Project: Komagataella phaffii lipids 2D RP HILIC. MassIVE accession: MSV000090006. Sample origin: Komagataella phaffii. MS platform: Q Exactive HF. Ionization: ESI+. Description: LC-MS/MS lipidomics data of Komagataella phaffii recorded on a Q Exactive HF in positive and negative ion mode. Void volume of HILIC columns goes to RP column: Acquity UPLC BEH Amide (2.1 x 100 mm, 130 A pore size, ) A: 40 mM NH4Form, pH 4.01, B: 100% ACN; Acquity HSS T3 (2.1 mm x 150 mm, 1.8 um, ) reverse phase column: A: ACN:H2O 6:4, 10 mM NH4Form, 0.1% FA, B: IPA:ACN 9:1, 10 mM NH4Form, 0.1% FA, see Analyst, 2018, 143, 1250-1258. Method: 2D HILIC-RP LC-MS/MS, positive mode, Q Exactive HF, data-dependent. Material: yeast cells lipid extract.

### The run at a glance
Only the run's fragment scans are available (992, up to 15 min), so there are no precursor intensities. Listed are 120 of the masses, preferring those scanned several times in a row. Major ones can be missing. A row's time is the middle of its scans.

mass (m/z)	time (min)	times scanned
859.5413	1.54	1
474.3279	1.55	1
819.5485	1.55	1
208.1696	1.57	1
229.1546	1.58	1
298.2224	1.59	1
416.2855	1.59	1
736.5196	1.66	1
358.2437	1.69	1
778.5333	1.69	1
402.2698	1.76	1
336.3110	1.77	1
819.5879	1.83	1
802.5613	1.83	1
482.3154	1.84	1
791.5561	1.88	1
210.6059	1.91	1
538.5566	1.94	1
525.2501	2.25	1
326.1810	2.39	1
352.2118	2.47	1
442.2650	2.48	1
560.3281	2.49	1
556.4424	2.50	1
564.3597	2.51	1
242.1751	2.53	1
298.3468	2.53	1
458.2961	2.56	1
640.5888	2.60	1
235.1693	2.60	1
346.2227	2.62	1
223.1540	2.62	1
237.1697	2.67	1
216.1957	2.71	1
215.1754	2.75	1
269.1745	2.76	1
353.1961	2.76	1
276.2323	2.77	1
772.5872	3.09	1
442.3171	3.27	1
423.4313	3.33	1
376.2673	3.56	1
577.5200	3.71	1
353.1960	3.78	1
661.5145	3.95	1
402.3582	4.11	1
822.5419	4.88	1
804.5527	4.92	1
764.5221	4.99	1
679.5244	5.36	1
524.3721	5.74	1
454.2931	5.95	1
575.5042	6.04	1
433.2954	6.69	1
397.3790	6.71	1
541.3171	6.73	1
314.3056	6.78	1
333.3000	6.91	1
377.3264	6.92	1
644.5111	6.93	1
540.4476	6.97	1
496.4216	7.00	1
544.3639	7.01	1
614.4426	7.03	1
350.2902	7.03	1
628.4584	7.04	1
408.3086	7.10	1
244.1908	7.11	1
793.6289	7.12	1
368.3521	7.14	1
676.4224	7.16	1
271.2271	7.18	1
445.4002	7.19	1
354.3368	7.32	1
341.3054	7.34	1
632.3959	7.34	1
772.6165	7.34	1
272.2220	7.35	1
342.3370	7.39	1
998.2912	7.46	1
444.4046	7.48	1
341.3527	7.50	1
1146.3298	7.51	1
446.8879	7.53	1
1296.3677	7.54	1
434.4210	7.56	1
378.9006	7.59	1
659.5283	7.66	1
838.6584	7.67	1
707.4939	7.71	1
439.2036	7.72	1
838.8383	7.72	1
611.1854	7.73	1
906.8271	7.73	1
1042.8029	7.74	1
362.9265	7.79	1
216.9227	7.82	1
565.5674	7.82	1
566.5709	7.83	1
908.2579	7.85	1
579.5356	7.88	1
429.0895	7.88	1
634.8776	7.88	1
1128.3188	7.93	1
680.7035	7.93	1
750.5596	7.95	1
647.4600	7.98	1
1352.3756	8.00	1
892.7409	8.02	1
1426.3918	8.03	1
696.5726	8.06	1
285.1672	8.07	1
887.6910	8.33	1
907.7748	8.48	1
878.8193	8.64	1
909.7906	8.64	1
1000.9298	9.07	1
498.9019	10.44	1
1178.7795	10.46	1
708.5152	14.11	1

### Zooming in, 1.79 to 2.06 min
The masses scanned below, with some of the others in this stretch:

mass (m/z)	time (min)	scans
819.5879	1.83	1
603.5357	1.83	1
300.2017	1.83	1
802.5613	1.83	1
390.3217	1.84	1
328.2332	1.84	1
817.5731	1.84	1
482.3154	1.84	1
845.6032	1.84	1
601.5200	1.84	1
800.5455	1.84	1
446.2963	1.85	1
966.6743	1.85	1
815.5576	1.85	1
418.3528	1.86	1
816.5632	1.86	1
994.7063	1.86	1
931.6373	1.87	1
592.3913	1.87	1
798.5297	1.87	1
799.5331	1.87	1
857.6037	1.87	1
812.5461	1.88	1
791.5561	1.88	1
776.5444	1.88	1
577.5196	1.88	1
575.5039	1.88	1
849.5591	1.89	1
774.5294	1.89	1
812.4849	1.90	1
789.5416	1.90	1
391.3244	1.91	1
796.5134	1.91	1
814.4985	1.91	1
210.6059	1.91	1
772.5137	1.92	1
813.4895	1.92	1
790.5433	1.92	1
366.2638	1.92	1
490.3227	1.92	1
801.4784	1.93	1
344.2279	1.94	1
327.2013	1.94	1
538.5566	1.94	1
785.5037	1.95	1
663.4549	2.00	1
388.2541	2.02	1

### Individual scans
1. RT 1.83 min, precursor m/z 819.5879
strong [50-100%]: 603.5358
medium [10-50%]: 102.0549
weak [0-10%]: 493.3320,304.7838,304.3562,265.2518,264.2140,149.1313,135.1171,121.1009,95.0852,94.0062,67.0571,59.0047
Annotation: A weak lead: PS 37:2, C43H80NO10P, [M+NH4]+. Another ion of the same compound would help confirm this. Confidence 0.53.
Assigned peaks: 102.0549 C4H8NO2+; 265.2518 C18H33O+

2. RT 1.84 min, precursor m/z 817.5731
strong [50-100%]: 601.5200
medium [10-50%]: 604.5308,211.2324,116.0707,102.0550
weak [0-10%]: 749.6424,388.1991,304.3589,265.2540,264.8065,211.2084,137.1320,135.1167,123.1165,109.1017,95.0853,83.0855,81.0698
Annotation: A weak lead: PS 35:1, C41H78NO10P, [M+CH3CN+H]+. Another ion of the same compound would help confirm this. Confidence 0.52.
Assigned peaks: 81.0698 C6H9+; 95.0853 C7H11+; 102.0550 C4H8NO2+; 116.0707 C5H10NO2+; 135.1167 C10H15+; 265.2540 C18H33O+; 604.5308 C38H70NO4+

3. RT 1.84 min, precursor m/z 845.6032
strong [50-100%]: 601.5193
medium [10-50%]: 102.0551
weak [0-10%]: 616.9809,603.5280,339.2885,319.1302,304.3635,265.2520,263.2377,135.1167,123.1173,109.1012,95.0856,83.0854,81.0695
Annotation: Fragments with one fitting formula: 102.0551 C4H8NO2+, 95.0856 C7H11+.

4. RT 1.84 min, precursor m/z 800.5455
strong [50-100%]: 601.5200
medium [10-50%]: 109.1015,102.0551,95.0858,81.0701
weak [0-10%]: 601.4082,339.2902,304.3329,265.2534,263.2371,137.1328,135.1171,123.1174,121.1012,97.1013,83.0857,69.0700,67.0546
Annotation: Fragments with one fitting formula: 135.1171 C10H15+, 123.1174 C9H15+, 121.1012 C9H13+, 109.1015 C8H13+, 102.0551 C4H8NO2+, 95.0858 C7H11+, 83.0857 C6H11+, 81.0701 C6H9+.

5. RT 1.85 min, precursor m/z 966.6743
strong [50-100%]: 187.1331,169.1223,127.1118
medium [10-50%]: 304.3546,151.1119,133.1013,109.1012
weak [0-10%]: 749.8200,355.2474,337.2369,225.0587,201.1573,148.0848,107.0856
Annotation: Fragments with one fitting formula: 151.1119 C10H15O+, 133.1013 C10H13+, 109.1012 C8H13+.

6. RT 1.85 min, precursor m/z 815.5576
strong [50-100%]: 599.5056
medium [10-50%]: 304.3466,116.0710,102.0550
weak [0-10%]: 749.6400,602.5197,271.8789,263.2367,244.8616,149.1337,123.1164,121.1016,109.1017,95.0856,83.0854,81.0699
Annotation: Ion formula probably C43H80N2O10P+. Another ion of the same compound would help confirm this. Confidence 0.76.
Assigned peaks: 95.0856 C7H11+; 102.0550 C4H8NO2+; 116.0710 C5H10NO2+

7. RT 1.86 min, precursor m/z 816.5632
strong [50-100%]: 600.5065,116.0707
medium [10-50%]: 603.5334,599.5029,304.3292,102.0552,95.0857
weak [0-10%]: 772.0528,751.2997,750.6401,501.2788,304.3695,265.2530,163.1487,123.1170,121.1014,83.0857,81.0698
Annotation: Fragments with one fitting formula: 116.0707 C5H10NO2+, 102.0552 C4H8NO2+, 95.0857 C7H11+, 81.0698 C6H9+.

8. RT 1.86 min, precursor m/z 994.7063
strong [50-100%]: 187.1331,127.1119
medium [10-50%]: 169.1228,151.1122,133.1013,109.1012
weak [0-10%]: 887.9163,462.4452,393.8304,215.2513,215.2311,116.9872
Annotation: Fragments with one fitting formula: 169.1228 C10H17O2+, 151.1122 C10H15O+, 133.1013 C10H13+, 127.1119 C8H15O+, 109.1012 C8H13+.

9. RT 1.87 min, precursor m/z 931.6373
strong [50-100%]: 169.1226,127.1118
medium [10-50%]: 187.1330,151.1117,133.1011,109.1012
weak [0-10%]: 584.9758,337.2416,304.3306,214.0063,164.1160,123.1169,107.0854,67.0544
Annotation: Fragments with one fitting formula: 169.1226 C10H17O2+, 133.1011 C10H13+, 127.1118 C8H15O+, 109.1012 C8H13+.

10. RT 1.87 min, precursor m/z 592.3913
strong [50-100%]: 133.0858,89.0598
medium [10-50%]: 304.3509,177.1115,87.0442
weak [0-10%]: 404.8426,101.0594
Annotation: Likely formula C26H54O13 ([M+NH4]+, ion C26H58NO13+). Confidence 0.74. Likely class: Organooxygen compounds.
Assigned peaks: 87.0442 C4H7O2+; 89.0598 C4H9O2+; 101.0594 C5H9O2+; 133.0858 C6H13O3+; 177.1115 C8H17O4+

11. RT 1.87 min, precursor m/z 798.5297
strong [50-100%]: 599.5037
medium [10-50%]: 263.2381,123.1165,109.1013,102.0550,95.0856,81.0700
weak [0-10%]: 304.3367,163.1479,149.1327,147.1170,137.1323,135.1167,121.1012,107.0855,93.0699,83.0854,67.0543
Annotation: Probably PS 35:1, C41H78NO10P, as [M+Na]+. Another ion of the same compound would help confirm this. Confidence 0.83.
Assigned peaks: 67.0543 C5H7+; 81.0700 C6H9+; 83.0854 C6H11+; 93.0699 C7H9+; 95.0856 C7H11+; 102.0550 C4H8NO2+; 107.0855 C8H11+; 109.1013 C8H13+; 121.1012 C9H13+; 123.1165 C9H15+; 135.1167 C10H15+; 137.1323 C10H17+; 147.1170 C11H15+; 149.1327 C11H17+; 163.1479 C12H19+; 263.2381 C18H31O+

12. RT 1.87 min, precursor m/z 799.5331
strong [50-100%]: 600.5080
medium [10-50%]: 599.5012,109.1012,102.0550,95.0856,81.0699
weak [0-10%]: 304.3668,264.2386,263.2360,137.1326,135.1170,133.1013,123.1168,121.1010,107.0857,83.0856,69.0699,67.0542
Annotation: Fragments with one fitting formula: 109.1012 C8H13+, 102.0550 C4H8NO2+, 95.0856 C7H11+, 81.0699 C6H9+, 67.0542 C5H7+.

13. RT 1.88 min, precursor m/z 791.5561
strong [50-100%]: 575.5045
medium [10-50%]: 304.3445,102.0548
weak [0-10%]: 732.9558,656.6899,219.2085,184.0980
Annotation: Ion formula probably C41H80N2O10P+. Another ion of the same compound would help confirm this. Confidence 0.85.
Assigned peaks: 102.0548 C4H8NO2+

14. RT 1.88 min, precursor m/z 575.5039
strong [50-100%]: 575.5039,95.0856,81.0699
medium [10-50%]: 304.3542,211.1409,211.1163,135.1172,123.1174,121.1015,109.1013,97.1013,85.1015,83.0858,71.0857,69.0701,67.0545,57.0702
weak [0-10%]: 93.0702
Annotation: Likely formula C37H68O5 ([M+H-H2O]+, ion C37H67O4+). Confidence 0.74.
Assigned peaks: 57.0702 C4H9+; 67.0545 C5H7+; 69.0701 C5H9+; 71.0857 C5H11+; 81.0699 C6H9+; 83.0858 C6H11+; 85.1015 C6H13+; 93.0702 C7H9+; 95.0856 C7H11+; 97.1013 C7H13+; 109.1013 C8H13+; 121.1015 C9H13+; 123.1174 C9H15+; 135.1172 C10H15+; 575.5039 precursor

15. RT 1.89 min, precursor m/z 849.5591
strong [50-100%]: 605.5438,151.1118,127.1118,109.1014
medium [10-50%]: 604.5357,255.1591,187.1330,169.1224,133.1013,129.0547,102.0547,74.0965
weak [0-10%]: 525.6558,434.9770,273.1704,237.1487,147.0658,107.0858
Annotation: Ion formula probably C44H81O15+. Confidence 0.51.
Ranked candidates for C44H80O15 [M+H]+: CCCCCC(O)CC(O)CC(=O)OC(CCCCC)CC(O)CC(=O)OC(CCCCC)CC(O)CC(=O)OC(CCCCC)CC(CC(=O)OCCO)OC(C)=O: 0.34; CCCCCCCC(=O)OCC1OC(OCC(O)C(O)C(O)C(O)CO)C(OC(=O)CCCCCCC)C(OC(=O)CCCCCCC)C1OC(=O)CCCCCCC: 0.05; none of these: 0.61
Assigned peaks: 107.0858 C8H11+; 109.1014 C8H13+; 127.1118 C8H15O+; 129.0547 C6H9O3+; 133.1013 C10H13+; 147.0658 C6H11O4+; 151.1118 C10H15O+; 169.1224 C10H17O2+; 187.1330 C10H19O3+; 237.1487 C14H21O3+; 255.1591 C14H23O4+; 273.1704 C14H25O5+

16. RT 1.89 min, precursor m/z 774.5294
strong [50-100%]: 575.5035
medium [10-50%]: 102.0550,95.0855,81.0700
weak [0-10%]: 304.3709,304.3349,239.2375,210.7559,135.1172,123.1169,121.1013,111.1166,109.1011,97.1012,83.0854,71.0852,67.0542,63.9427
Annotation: Likely formula C41H76NO10P ([M+H]+, ion C41H77NO10P+). Confidence 0.92. Likely class: Glycerophospholipids.
Assigned peaks: 67.0542 C5H7+; 81.0700 C6H9+; 83.0854 C6H11+; 95.0855 C7H11+; 97.1012 C7H13+; 102.0550 C4H8NO2+; 109.1011 C8H13+; 123.1169 C9H15+; 575.5035 C37H67O4+

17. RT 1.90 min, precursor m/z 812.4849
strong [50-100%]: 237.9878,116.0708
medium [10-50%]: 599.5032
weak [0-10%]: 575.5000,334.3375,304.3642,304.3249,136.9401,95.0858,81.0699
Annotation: Appears at about the same time as scan 16, and together they fit one molecule, C41H76NO10P, as [M+H]+ there and [M+K]+ here. Probably PS 35:2, C41H76NO10P, as [M+K]+. Another ion of the same compound would help confirm this. Confidence 0.73.
Assigned peaks: 116.0708 C5H10NO2+; 237.9878 C4H10KNO6P+; 599.5032 C39H67O4+

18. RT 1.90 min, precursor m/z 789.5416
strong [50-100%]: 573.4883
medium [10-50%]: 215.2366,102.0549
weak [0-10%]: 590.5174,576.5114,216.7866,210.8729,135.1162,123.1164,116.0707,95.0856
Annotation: Ion formula probably C41H78N2O10P+. Another ion of the same compound would help confirm this. Confidence 0.68.
Assigned peaks: 95.0856 C7H11+; 102.0549 C4H8NO2+; 116.0707 C5H10NO2+; 135.1162 C10H15+; 215.2366 C14H31O+

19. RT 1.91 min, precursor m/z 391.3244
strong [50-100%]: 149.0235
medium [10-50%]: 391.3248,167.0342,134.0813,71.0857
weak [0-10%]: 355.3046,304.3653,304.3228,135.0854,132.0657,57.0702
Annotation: Ion formula probably C21H44NO5+. The selected precursor is its M+1 isotope peak.

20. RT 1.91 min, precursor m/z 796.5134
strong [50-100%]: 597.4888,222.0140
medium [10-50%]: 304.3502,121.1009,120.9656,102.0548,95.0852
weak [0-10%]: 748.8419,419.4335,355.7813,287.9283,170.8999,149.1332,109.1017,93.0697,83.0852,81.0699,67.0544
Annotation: Appears at about the same time as scan 17, and the two masses fit one molecule, C41H76NO10P, as [M+K]+ there and [M+Na]+ here. Probably PS 35:2, C41H76NO10P, as [M+Na]+. Another ion of the same compound would help confirm this. Confidence 0.85.
Assigned peaks: 81.0699 C6H9+; 83.0852 C6H11+; 95.0852 C7H11+; 102.0548 C4H8NO2+; 109.1017 C8H13+; 121.1009 C9H13+; 149.1332 C11H17+; 222.0140 C4H10NNaO6P+

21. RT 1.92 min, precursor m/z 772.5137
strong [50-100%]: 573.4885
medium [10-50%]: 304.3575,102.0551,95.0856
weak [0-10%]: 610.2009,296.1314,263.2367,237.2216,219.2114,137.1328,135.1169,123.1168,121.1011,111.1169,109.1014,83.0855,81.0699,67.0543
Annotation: [M+H]+ of PS 35:3, C41H74NO10P. Confidence 0.94.
Assigned peaks: 67.0543 C5H7+; 81.0699 C6H9+; 95.0856 C7H11+; 102.0551 C4H8NO2+; 109.1014 C8H13+; 237.2216 C16H29O+; 573.4885 C37H65O4+

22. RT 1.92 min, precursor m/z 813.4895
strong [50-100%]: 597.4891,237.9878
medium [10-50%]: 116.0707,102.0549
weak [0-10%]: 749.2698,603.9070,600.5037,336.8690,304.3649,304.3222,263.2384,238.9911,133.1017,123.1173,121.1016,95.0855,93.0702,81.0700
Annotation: Fragments with one fitting formula: 116.0707 C5H10NO2+, 102.0549 C4H8NO2+.

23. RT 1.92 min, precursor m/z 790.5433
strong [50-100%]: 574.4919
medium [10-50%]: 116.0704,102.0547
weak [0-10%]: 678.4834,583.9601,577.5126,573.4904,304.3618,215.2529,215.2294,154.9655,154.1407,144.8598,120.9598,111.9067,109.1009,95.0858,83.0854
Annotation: Fragments with one fitting formula: 116.0704 C5H10NO2+, 102.0547 C4H8NO2+, 95.0858 C7H11+, 83.0854 C6H11+.

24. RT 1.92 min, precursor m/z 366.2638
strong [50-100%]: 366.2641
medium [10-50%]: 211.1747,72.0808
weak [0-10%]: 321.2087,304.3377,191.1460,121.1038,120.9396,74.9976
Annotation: Ion formula probably C21H36NO4+. A better scan would help confirm this.

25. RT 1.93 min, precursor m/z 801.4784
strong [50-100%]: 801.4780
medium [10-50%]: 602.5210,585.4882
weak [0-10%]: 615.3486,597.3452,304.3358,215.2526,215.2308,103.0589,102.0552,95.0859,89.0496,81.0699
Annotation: Fragments with one fitting formula: 102.0552 C4H8NO2+, 95.0859 C7H11+, 81.0699 C6H9+.

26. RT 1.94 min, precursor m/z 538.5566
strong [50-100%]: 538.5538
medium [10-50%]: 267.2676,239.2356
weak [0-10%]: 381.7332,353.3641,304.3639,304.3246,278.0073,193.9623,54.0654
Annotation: Ion formula probably C35H72NO2+. A better scan would help confirm this.

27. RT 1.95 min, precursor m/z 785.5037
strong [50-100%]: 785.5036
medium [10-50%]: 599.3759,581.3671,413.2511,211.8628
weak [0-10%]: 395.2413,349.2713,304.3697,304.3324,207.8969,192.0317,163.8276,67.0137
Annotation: Ion formula probably C40H74NaO13+. Confidence 0.70.
Assigned peaks: 349.2713 C20H38NaO3+; 413.2511 C20H38NaO7+; 581.3671 C30H54NaO9+; 599.3759 C30H56NaO10+; 785.5036 precursor

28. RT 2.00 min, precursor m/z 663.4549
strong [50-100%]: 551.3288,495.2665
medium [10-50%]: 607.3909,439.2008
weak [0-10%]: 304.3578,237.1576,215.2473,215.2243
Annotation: [M+H]+ of C42H63O4P; probably Tris(2,4-di-tert-butylphenyl)phosphate, CC(C)(C)c1ccc(OP(=O)(Oc2ccc(C(C)(C)C)cc2C(C)(C)C)Oc2ccc(C(C)(C)C)cc2C(C)(C)C)c(C(C)(C)C)c1 or a near isomer. Confidence 0.75. Likely class: Organic phosphoric acids and derivatives.
Ranked candidates for C42H63O4P [M+H]+: Tris(2,4-di-tert-butylphenyl)phosphate, CC(C)(C)c1ccc(OP(=O)(Oc2ccc(C(C)(C)C)cc2C(C)(C)C)Oc2ccc(C(C)(C)C)cc2C(C)(C)C)c(C(C)(C)C)c1: 0.46; tris(3,5-ditert-butylphenyl) phosphate, CC(C)(C)c1cc(OP(=O)(Oc2cc(C(C)(C)C)cc(C(C)(C)C)c2)Oc2cc(C(C)(C)C)cc(C(C)(C)C)c2)cc(C(C)(C)C)c1: 0.04; none of these: 0.50
Assigned peaks: 495.2665 C30H40O4P+; 551.3288 C34H48O4P+; 607.3909 C38H56O4P+

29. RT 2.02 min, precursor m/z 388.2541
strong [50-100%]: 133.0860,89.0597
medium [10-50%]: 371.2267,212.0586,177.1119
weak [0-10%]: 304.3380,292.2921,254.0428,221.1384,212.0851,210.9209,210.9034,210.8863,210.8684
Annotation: [M+NH4]+ of C16H34O9, probably Octaethylene glycol, OCCOCCOCCOCCOCCOCCOCCOCCO. Confidence 0.87. Likely class: Organooxygen compounds.
Ranked candidates for C16H34O9 [M+NH4]+: Octaethylene glycol, OCCOCCOCCOCCOCCOCCOCCOCCO: 0.87; none of these: 0.13
Assigned peaks: 89.0597 C4H9O2+; 133.0860 C6H13O3+; 177.1119 C8H17O4+; 371.2267 C16H35O9+

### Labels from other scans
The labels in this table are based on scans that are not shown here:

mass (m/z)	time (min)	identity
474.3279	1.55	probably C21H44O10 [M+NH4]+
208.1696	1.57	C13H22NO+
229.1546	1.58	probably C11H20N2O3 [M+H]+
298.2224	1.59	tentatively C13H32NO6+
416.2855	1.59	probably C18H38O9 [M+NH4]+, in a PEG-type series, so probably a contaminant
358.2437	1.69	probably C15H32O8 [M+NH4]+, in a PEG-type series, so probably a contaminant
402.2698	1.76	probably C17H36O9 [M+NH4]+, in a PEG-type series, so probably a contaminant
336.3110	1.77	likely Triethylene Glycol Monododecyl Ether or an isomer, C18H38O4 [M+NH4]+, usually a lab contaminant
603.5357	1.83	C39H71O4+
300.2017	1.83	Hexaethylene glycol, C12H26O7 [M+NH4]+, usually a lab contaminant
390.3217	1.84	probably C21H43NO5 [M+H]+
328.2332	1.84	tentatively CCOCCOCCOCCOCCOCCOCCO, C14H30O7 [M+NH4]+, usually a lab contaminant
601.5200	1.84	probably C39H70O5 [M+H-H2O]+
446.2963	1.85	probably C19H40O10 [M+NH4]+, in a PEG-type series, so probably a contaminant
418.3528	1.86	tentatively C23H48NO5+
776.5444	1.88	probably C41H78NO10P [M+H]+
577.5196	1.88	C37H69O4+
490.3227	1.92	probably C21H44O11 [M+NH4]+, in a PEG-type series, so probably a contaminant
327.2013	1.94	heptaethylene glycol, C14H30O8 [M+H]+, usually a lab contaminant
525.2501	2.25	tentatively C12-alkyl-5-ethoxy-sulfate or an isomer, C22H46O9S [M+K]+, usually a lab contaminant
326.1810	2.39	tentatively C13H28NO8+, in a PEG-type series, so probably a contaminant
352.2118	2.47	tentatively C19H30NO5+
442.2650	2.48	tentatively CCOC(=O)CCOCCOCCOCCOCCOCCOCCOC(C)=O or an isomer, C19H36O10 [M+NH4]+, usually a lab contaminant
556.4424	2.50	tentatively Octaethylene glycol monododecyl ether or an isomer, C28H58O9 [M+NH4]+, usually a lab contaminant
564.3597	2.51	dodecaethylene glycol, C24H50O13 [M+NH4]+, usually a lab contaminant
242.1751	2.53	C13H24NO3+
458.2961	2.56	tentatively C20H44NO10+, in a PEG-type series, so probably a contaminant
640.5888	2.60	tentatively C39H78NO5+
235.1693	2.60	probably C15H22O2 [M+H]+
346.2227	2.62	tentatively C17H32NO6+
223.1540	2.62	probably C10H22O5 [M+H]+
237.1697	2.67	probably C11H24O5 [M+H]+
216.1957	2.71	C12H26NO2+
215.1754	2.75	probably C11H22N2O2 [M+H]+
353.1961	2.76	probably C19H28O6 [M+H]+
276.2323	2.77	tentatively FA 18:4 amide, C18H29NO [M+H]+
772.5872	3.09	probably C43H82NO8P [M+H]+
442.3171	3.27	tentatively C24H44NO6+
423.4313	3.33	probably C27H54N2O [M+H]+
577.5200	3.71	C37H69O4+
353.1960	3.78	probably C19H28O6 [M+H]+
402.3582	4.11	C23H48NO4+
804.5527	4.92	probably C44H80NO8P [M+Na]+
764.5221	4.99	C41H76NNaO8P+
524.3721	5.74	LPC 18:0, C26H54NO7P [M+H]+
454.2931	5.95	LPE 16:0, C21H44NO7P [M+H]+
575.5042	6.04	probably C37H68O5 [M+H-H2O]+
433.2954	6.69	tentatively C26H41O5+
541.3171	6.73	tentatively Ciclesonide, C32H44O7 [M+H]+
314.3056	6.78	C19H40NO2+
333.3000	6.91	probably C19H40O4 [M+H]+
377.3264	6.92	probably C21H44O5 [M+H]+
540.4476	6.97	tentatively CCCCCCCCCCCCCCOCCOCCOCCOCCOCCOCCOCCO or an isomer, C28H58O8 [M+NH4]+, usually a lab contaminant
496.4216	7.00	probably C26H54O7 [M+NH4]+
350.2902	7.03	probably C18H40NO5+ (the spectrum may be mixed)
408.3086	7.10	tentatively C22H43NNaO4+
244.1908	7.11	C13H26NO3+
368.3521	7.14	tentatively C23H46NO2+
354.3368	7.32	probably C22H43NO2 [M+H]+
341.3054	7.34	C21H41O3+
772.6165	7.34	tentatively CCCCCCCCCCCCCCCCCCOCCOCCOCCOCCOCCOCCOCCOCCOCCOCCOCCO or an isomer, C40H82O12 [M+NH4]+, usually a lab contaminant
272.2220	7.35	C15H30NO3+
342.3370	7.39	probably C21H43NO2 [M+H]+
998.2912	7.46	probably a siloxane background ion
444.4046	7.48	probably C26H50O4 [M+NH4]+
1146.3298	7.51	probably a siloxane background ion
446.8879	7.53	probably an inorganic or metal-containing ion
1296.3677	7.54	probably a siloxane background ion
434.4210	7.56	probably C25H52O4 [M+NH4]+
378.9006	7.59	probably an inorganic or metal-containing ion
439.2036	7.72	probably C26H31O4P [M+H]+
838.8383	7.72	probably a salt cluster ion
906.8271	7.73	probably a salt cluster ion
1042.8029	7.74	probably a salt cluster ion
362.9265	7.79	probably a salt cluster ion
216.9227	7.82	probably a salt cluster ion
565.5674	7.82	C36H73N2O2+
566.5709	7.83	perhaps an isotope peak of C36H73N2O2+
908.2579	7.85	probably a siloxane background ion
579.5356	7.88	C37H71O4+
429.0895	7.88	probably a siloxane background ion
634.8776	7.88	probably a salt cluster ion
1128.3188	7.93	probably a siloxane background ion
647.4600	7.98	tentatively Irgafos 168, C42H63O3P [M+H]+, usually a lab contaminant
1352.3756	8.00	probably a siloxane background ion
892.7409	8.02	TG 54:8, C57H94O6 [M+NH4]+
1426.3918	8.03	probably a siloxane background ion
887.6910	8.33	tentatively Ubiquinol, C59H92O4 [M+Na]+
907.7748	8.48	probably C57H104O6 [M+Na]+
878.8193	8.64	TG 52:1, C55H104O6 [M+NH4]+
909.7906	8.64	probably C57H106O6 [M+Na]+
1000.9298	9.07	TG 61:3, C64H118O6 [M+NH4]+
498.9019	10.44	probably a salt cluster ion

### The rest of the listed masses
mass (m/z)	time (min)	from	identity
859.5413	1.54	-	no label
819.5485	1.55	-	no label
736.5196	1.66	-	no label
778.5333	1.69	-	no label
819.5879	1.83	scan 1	tentatively PS 37:2, C43H80NO10P [M+NH4]+
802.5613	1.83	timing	probably [M+H]+ of the molecule that gives 819.5879 (tentatively PS 37:2)
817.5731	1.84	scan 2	tentatively PS 35:1, C41H78NO10P [M+CH3CN+H]+
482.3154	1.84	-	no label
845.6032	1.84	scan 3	no label
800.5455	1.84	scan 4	no label
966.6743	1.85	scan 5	no label
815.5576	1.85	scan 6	tentatively C43H80N2O10P+
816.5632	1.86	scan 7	no label
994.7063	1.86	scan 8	no label
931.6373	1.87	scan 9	no label
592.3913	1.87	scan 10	probably C26H54O13 [M+NH4]+, in a PEG-type series, so probably a contaminant
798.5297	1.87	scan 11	likely PS 35:1, C41H78NO10P [M+Na]+
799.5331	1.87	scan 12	no label
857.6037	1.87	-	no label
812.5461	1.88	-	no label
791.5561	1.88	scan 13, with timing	probably [M+NH4]+ of the molecule that gives 796.5134 (likely PS 35:2)
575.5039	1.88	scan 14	probably C37H68O5 [M+H-H2O]+
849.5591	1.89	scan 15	tentatively C44H81O15+
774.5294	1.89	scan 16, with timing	probably [M+H]+ of the molecule that gives 796.5134 (likely PS 35:2)
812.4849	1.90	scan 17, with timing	probably [M+K]+ of the molecule that gives 796.5134 (likely PS 35:2)
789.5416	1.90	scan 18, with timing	probably [M+NH4]+ of the molecule that gives 772.5137 (PS 35:3)
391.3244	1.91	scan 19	perhaps an isotope peak of C21H44NO5+
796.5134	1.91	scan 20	likely PS 35:2, C41H76NO10P [M+Na]+
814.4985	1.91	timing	probably [M+K]+ of the molecule that gives 776.5444 (C41H78NO10P)
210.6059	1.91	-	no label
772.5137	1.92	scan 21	PS 35:3, C41H74NO10P [M+H]+
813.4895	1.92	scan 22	no label
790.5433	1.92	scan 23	no label
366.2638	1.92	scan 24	tentatively C21H36NO4+
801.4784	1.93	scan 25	no label
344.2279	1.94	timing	probably [M+NH4]+ of the molecule that gives 327.2013 (heptaethylene glycol), usually a lab contaminant
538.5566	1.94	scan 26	tentatively C35H72NO2+
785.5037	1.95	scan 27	tentatively C40H74NaO13+
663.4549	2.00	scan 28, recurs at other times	likely Tris(2,4-di-tert-butylphenyl)phosphate or an isomer, C42H63O4P [M+H]+, usually a lab contaminant (perhaps background, or a peak's tail)
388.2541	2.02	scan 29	likely Octaethylene glycol, C16H34O9 [M+NH4]+, usually a lab contaminant
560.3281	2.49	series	probably a PEG-type polymer or detergent, in a series with steps of C2H4O
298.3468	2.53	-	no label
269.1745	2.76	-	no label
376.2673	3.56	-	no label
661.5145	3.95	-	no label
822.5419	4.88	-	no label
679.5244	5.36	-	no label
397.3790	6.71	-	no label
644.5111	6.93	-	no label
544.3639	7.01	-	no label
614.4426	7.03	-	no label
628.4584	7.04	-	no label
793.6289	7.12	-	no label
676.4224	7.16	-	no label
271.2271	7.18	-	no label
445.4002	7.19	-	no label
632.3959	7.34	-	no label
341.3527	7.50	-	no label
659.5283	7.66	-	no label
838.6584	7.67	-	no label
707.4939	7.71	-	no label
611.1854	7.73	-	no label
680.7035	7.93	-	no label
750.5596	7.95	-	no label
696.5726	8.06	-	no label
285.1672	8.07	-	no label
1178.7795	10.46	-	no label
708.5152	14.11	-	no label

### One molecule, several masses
- At 1.83 min, 2 masses probably come from one molecule, tentatively PS 37:2 (C43H80NO10P): 819.5879 [M+NH4]+ and 802.5613 [M+H]+.
- At 1.88 min, 2 masses probably come from one molecule, C41H78NO10P: 776.5444 [M+H]+ and 814.4985 [M+K]+.
- At 1.91 min, 4 masses probably come from one molecule, likely PS 35:2 (C41H76NO10P): 796.5134 [M+Na]+, 774.5294 [M+H]+, 791.5561 [M+NH4]+ and 812.4849 [M+K]+.
- At 1.92 min, 2 masses probably come from one molecule, PS 35:3 (C41H74NO10P): 772.5137 [M+H]+ and 789.5416 [M+NH4]+.
- At 1.94 min, 2 masses probably come from one molecule, heptaethylene glycol (C14H30O8), usually a lab contaminant: 327.2013 [M+H]+ and 344.2279 [M+NH4]+.